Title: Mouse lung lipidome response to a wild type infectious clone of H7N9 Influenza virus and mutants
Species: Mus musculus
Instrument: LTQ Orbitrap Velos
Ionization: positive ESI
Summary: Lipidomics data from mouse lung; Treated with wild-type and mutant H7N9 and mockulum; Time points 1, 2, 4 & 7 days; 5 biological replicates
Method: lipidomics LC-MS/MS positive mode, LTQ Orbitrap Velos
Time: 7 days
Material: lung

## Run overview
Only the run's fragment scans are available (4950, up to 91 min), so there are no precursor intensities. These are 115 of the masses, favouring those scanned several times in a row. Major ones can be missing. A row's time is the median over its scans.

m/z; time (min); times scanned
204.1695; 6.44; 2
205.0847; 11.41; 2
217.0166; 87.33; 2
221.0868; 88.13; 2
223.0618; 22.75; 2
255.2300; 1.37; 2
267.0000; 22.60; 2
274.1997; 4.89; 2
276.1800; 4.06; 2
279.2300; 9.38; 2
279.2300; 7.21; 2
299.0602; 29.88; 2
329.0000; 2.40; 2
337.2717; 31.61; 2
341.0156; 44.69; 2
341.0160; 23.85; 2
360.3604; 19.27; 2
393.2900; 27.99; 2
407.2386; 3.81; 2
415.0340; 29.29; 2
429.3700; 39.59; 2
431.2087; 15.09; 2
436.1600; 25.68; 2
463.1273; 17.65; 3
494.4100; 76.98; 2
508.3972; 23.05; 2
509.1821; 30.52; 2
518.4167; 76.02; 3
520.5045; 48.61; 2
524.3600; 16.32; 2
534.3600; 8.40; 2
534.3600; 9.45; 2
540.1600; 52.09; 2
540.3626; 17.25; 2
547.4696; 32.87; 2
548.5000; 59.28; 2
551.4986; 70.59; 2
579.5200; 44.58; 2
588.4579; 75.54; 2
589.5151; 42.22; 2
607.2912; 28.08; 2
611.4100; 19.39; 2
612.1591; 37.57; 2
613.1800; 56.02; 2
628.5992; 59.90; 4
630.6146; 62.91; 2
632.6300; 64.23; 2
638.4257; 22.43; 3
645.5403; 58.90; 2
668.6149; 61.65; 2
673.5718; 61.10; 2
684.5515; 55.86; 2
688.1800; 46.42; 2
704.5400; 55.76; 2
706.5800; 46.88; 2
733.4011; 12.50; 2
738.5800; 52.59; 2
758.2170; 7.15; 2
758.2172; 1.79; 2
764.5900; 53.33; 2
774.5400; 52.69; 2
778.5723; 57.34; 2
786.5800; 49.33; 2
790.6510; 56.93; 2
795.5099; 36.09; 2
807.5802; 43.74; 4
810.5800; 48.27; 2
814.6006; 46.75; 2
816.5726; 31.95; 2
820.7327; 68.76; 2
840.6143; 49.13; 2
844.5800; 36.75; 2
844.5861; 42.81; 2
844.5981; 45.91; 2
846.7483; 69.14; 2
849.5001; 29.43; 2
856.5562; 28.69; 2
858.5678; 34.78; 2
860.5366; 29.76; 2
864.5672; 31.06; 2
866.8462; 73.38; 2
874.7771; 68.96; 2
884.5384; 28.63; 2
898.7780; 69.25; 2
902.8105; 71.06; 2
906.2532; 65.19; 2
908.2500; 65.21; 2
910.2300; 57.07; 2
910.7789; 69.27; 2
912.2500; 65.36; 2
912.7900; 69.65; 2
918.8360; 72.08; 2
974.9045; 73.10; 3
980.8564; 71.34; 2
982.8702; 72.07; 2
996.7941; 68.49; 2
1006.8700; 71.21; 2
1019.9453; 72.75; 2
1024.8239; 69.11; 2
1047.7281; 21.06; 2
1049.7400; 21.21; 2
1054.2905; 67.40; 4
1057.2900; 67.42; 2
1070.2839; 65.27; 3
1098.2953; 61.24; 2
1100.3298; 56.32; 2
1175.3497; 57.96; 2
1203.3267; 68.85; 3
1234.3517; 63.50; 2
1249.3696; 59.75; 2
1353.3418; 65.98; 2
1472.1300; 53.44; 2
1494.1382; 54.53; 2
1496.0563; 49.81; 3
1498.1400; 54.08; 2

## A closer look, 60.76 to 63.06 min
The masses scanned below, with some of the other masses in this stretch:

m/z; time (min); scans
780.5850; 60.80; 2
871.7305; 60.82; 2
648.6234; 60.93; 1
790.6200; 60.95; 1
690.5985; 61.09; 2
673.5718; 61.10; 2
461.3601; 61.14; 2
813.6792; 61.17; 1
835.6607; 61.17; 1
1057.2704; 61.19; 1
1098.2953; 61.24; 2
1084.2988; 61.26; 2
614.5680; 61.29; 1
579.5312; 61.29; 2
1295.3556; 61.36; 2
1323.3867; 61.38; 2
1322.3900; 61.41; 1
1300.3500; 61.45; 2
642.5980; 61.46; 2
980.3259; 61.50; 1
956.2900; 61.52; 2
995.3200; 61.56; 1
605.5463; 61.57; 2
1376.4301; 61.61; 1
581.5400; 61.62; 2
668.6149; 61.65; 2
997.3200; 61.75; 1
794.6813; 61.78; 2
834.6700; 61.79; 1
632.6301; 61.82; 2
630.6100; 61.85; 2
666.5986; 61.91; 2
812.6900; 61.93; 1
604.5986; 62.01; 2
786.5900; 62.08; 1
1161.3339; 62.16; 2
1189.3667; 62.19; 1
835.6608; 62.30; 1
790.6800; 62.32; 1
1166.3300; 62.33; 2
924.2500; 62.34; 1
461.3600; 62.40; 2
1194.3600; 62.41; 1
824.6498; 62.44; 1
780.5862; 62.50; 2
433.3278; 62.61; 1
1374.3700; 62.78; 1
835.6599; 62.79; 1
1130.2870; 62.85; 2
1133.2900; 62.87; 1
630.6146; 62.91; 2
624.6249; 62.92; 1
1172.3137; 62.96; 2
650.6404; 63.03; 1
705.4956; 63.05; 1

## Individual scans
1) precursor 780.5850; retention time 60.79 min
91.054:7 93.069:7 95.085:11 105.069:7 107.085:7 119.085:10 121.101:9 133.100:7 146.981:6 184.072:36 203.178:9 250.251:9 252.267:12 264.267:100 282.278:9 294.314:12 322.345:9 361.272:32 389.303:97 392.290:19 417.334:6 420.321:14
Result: Ion formula C45H83NO7P+; adduct and structure open. Estimated probability 0.94. Likely class: Glycerophospholipids.
Assigned peaks:
m/z 420.321 C22H47NO4P+
m/z 417.334 C27H45O3+
m/z 392.290 C20H43NO4P+
m/z 389.303 C25H41O3+
m/z 361.272 C23H37O3+
m/z 322.345 C22H44N+
m/z 294.314 C20H40N+
m/z 282.278 C18H36NO+
m/z 264.267 C18H34N+
m/z 252.267 C17H34N+
m/z 250.251 C17H32N+
m/z 203.178 C15H23+
m/z 184.072 C5H15NO4P+
m/z 133.100 C10H13+
m/z 121.101 C9H13+
m/z 119.085 C9H11+
m/z 107.085 C8H11+
m/z 105.069 C8H9+
m/z 95.085 C7H11+
m/z 93.069 C7H9+
m/z 91.054 C7H7+

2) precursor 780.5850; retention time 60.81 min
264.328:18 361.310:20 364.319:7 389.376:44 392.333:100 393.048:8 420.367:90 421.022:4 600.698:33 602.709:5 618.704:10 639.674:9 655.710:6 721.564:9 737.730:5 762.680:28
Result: Best ion formula, uncertain: C45H83NO7P+.

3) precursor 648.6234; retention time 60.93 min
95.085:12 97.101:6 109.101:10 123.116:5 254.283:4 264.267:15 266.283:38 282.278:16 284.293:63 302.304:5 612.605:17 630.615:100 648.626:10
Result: Ion C42H82NO3+, likely [M+H]+ of C42H81NO3; structure open. Estimated probability 0.98.
Assigned peaks:
m/z 648.626 precursor
m/z 630.615 C42H80NO2+ (loss of H2O)
m/z 612.605 C42H78NO+ (loss of 2 H2O)
m/z 302.304 C18H40NO2+
m/z 284.293 C18H38NO+
m/z 282.278 C18H36NO+
m/z 266.283 C18H36N+
m/z 264.267 C18H34N+
m/z 254.283 C17H36N+
m/z 123.116 C9H15+
m/z 109.101 C8H13+
m/z 97.101 C7H13+
m/z 95.085 C7H11+

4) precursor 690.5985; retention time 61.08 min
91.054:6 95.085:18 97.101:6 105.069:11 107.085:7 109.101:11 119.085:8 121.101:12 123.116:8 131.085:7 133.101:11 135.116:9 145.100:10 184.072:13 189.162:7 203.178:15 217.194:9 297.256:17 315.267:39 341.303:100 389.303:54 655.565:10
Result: DG 18:0_22:4, C43H76O5, [M+NH4]+; diacylglycerol by its class-specific fragments.
Assigned peaks:
m/z 655.565 C43H75O4+ (loss of H2O + NH3)
m/z 389.303 C25H41O3+
m/z 341.303 C21H41O3+
m/z 315.267 C22H35O+
m/z 297.256 C22H33+
m/z 217.194 C16H25+
m/z 203.178 C15H23+
m/z 189.162 C14H21+
m/z 145.100 C11H13+
m/z 135.116 C10H15+
m/z 133.101 C10H13+
m/z 131.085 C10H11+
m/z 123.116 C9H15+
m/z 121.101 C9H13+
m/z 119.085 C9H11+
m/z 109.101 C8H13+
m/z 107.085 C8H11+
m/z 105.069 C8H9+
m/z 97.101 C7H13+
m/z 95.085 C7H11+
m/z 91.054 C7H7+

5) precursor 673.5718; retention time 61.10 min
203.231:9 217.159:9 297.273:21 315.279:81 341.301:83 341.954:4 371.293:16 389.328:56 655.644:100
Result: Comes out with scan 4, and the two masses fit one molecule, C43H76O5, as [M+NH4]+ there and [M+H]+ here. So this ion is probably C43H77O5+.

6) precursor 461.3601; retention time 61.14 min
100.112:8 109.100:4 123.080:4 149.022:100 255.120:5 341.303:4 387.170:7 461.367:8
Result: Ion C29H49O4+, likely [M+H]+ of C29H48O4; structure open. Estimated probability 0.90. Likely class: Benzene and substituted derivatives.
Chance of each structure for C29H48O4 [M+H]+:
1-O-decyl 2-O-undecyl benzene-1,2-dicarboxylate, CCCCCCCCCCCOC(=O)c1ccccc1C(=O)OCCCCCCCCCC 16%
2-henicosoxycarbonylbenzoic acid, CCCCCCCCCCCCCCCCCCCCCOC(=O)c1ccccc1C(=O)O 10%
2-O-heptan-2-yl 1-O-tetradecyl benzene-1,2-dicarboxylate, CCCCCCCCCCCCCCOC(=O)c1ccccc1C(=O)OC(C)CCCCC 3%
other 71%
Assigned peaks:
m/z 341.303 C21H41O3+
m/z 149.022 C8H5O3+
m/z 123.080 C8H11O+
m/z 109.100 C8H13+

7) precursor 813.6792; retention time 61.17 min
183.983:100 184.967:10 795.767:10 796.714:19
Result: Ion formula C47H94N2O6P+; adduct and structure open. Another ion of the same compound would help confirm this. Much of the strong signal is not assigned to this ion.

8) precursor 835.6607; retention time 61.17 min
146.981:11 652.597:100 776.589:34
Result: Lipid SM 42:2;O2 (C47H93N2O6P, [M+Na]+); chains and positions are not fixed. Estimated probability 0.95.
Assigned peaks:
m/z 776.589 C44H84NNaO6P+ (loss of C3H9N)
m/z 146.981 C2H5NaO4P+

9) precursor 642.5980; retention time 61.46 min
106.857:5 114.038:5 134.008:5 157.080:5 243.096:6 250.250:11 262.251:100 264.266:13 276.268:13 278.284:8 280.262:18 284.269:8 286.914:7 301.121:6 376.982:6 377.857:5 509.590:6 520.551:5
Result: Best ion formula, uncertain: C39H80NO5+. A better scan would help confirm this. Estimated probability 0.83.
Assigned peaks:
m/z 280.262 C18H34NO+
m/z 276.268 C19H34N+
m/z 264.266 C18H34N+
m/z 262.251 C18H32N+

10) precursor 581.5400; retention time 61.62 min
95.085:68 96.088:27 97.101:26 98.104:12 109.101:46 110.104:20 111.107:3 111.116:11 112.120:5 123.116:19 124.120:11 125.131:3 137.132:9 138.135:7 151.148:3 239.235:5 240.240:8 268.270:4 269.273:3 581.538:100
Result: Low-mass fragments fit 137.132 C10H17+, 123.116 C9H15+, 111.116 C8H15+, 109.101 C8H13+, 97.101 C7H13+, 95.085 C7H11+.

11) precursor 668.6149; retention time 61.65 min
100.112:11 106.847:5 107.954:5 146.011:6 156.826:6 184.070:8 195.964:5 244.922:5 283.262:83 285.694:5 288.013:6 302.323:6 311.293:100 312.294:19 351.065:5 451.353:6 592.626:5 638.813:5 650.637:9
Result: Best ion formula, uncertain: C41H82NO5+. A better scan would help confirm this. Estimated probability 0.78.
Assigned peaks:
m/z 311.293 C20H39O2+
m/z 283.262 C18H35O2+
m/z 100.112 C6H14N+

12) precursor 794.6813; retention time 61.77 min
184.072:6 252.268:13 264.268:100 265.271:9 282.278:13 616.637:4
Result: Ion C48H92NO7+, likely [M+H-H2O]+ of C48H93NO8; structure open. Estimated probability 0.99. Likely class: Sphingolipids.
Assigned peaks:
m/z 616.637 C42H82NO+
m/z 282.278 C18H36NO+
m/z 264.268 C18H34N+
m/z 252.268 C17H34N+

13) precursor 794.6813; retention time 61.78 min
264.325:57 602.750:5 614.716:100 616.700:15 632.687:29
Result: Ion formula C48H92NO7+; adduct and structure open. A better scan would help confirm this. Much of the strong signal is not assigned to this ion.

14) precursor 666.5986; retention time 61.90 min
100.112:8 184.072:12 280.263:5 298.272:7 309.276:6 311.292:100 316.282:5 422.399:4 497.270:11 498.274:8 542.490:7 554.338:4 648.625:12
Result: Best ion formula, uncertain: C41H80NO5+.
Assigned peaks:
m/z 422.399 C27H52NO2+
m/z 316.282 C18H38NO3+
m/z 311.292 C20H39O2+
m/z 309.276 C20H37O2+
m/z 298.272 C18H36NO2+
m/z 280.263 C18H34NO+

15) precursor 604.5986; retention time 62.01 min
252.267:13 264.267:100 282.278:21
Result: ceramide; Cer 18:1;O2/22:0; C40H79NO3; [M+H-H2O]+.
Assigned peaks:
m/z 282.278 C18H36NO+
m/z 264.267 C18H34N+
m/z 252.267 C17H34N+

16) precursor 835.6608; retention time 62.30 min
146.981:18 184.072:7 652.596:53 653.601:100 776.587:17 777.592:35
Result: Lipid SM 42:2;O2 (C47H93N2O6P, [M+Na]+); chains and positions are not fixed. Estimated probability 0.98.
Assigned peaks:
m/z 776.587 C44H84NNaO6P+ (loss of C3H9N)
m/z 146.981 C2H5NaO4P+

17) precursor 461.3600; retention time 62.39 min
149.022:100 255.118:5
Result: Ion C29H49O4+, likely [M+H]+ of C29H48O4; structure open. Estimated probability 0.89. Likely class: Benzene and substituted derivatives.
Chance of each structure for C29H48O4 [M+H]+:
1-O-decyl 2-O-undecyl benzene-1,2-dicarboxylate, CCCCCCCCCCCOC(=O)c1ccccc1C(=O)OCCCCCCCCCC 16%
2-henicosoxycarbonylbenzoic acid, CCCCCCCCCCCCCCCCCCCCCOC(=O)c1ccccc1C(=O)O 10%
2-O-heptan-2-yl 1-O-tetradecyl benzene-1,2-dicarboxylate, CCCCCCCCCCCCCCOC(=O)c1ccccc1C(=O)OC(C)CCCCC 3%
other 71%
Assigned peaks:
m/z 149.022 C8H5O3+

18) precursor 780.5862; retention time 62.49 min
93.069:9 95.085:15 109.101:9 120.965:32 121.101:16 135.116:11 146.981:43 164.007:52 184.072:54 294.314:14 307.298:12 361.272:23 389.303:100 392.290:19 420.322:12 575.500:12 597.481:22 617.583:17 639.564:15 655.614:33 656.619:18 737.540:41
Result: Ion formula C45H83NO7P+; adduct and structure open. Estimated probability 0.94. Likely class: Glycerophospholipids.
Assigned peaks:
m/z 617.583 C41H77O3+
m/z 597.481 C32H70O7P+
m/z 575.500 C37H67O4+
m/z 420.322 C22H47NO4P+
m/z 392.290 C20H43NO4P+
m/z 389.303 C25H41O3+
m/z 361.272 C23H37O3+
m/z 307.298 C21H39O+
m/z 294.314 C20H40N+
m/z 184.072 C5H15NO4P+
m/z 135.116 C10H15+
m/z 121.101 C9H13+
m/z 109.101 C8H13+
m/z 95.085 C7H11+
m/z 93.069 C7H9+

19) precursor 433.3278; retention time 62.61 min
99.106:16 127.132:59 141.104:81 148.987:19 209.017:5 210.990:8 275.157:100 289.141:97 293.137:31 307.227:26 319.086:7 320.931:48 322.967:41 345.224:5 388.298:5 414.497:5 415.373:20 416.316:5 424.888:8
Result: Best ion formula, uncertain: C27H45O4+. Much of the strong signal is not assigned to this ion.

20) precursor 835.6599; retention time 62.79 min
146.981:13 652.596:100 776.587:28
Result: Lipid SM 42:2;O2 (C47H93N2O6P, [M+Na]+); chains and positions are not fixed. Estimated probability 0.94.
Assigned peaks:
m/z 776.587 C44H84NNaO6P+ (loss of C3H9N)
m/z 652.596 C42H79NNaO2+
m/z 146.981 C2H5NaO4P+

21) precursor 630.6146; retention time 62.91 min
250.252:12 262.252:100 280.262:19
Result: Ion formula C42H80NO2+; adduct and structure open. Estimated probability 1.00. Likely class: Fatty Acyls.
Assigned peaks:
m/z 280.262 C18H34NO+
m/z 262.252 C18H32N+
m/z 250.252 C17H32N+

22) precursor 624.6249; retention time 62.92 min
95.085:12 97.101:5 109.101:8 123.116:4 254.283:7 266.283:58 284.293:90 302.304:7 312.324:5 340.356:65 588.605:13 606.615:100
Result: Ion C40H82NO3+, likely [M+H]+ of C40H81NO3; structure open. Estimated probability 0.99. Likely class: Sphingolipids.
Assigned peaks:
m/z 606.615 C40H80NO2+ (loss of H2O)
m/z 588.605 C40H78NO+ (loss of 2 H2O)
m/z 340.356 C22H46NO+
m/z 312.324 C20H42NO+
m/z 302.304 C18H40NO2+
m/z 284.293 C18H38NO+
m/z 266.283 C18H36N+
m/z 254.283 C17H36N+
m/z 123.116 C9H15+
m/z 109.101 C8H13+
m/z 97.101 C7H13+
m/z 95.085 C7H11+

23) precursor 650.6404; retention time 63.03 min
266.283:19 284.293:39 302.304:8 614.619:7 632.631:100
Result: Ion C42H84NO3+, likely [M+H]+ of C42H83NO3; structure open. Estimated probability 1.00. Likely class: Sphingolipids.
Assigned peaks:
m/z 632.631 C42H82NO2+ (loss of H2O)
m/z 614.619 C42H80NO+ (loss of 2 H2O)
m/z 302.304 C18H40NO2+
m/z 284.293 C18H38NO+
m/z 266.283 C18H36N+

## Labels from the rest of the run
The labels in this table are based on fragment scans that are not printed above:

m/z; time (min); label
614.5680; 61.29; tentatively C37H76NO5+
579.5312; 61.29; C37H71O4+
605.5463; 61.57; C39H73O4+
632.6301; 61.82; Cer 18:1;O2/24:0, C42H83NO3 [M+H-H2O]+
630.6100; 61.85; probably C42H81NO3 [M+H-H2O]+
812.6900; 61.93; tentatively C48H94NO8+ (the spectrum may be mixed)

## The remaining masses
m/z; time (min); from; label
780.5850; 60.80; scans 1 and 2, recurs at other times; C45H83NO7P+ (perhaps background, or a peak's tail)
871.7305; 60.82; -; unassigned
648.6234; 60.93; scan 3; probably C42H81NO3 [M+H]+
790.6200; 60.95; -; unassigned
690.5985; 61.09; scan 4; DG 18:0_22:4, C43H76O5 [M+NH4]+
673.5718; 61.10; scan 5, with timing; probably [M+H]+ of the molecule that gives 690.5985 (DG 18:0_22:4)
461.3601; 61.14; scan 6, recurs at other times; probably C29H48O4 [M+H]+ (perhaps background, or a peak's tail)
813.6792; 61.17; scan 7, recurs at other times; probably C47H94N2O6P+ (the spectrum may be mixed) (perhaps background, or a peak's tail)
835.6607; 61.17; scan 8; SM 42:2;O2, C47H93N2O6P [M+Na]+
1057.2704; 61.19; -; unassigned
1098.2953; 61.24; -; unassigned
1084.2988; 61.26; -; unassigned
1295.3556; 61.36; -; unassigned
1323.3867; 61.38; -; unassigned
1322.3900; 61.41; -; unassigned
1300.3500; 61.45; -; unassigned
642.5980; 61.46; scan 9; tentatively C39H80NO5+
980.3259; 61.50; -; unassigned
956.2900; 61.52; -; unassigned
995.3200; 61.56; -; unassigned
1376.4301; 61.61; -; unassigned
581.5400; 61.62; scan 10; unassigned
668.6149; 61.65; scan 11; tentatively C41H82NO5+
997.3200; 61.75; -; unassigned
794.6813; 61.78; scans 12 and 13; probably C48H93NO8 [M+H-H2O]+
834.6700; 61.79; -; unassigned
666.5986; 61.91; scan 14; tentatively C41H80NO5+
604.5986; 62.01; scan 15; Cer 18:1;O2/22:0, C40H79NO3 [M+H-H2O]+
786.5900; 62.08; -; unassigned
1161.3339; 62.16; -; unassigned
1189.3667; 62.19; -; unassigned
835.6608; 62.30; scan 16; SM 42:2;O2, C47H93N2O6P [M+Na]+
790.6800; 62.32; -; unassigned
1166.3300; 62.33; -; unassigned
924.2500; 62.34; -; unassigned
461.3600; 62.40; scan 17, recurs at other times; probably C29H48O4 [M+H]+ (perhaps background, or a peak's tail)
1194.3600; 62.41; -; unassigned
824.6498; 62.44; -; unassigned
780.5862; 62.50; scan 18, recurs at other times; C45H83NO7P+ (perhaps background, or a peak's tail)
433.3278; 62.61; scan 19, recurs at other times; tentatively C27H45O4+ (the spectrum may be mixed) (perhaps background, or a peak's tail)
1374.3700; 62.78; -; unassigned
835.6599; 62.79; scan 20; SM 42:2;O2, C47H93N2O6P [M+Na]+
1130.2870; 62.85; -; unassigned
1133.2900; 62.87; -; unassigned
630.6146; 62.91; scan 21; C42H80NO2+
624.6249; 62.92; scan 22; probably C40H81NO3 [M+H]+
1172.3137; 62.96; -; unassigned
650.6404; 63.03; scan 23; probably C42H83NO3 [M+H]+
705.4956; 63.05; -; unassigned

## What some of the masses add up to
- At 61.09 min, 2 masses probably come from one molecule, DG 18:0_22:4 (C43H76O5): 690.5985 [M+NH4]+ and 673.5718 [M+H]+.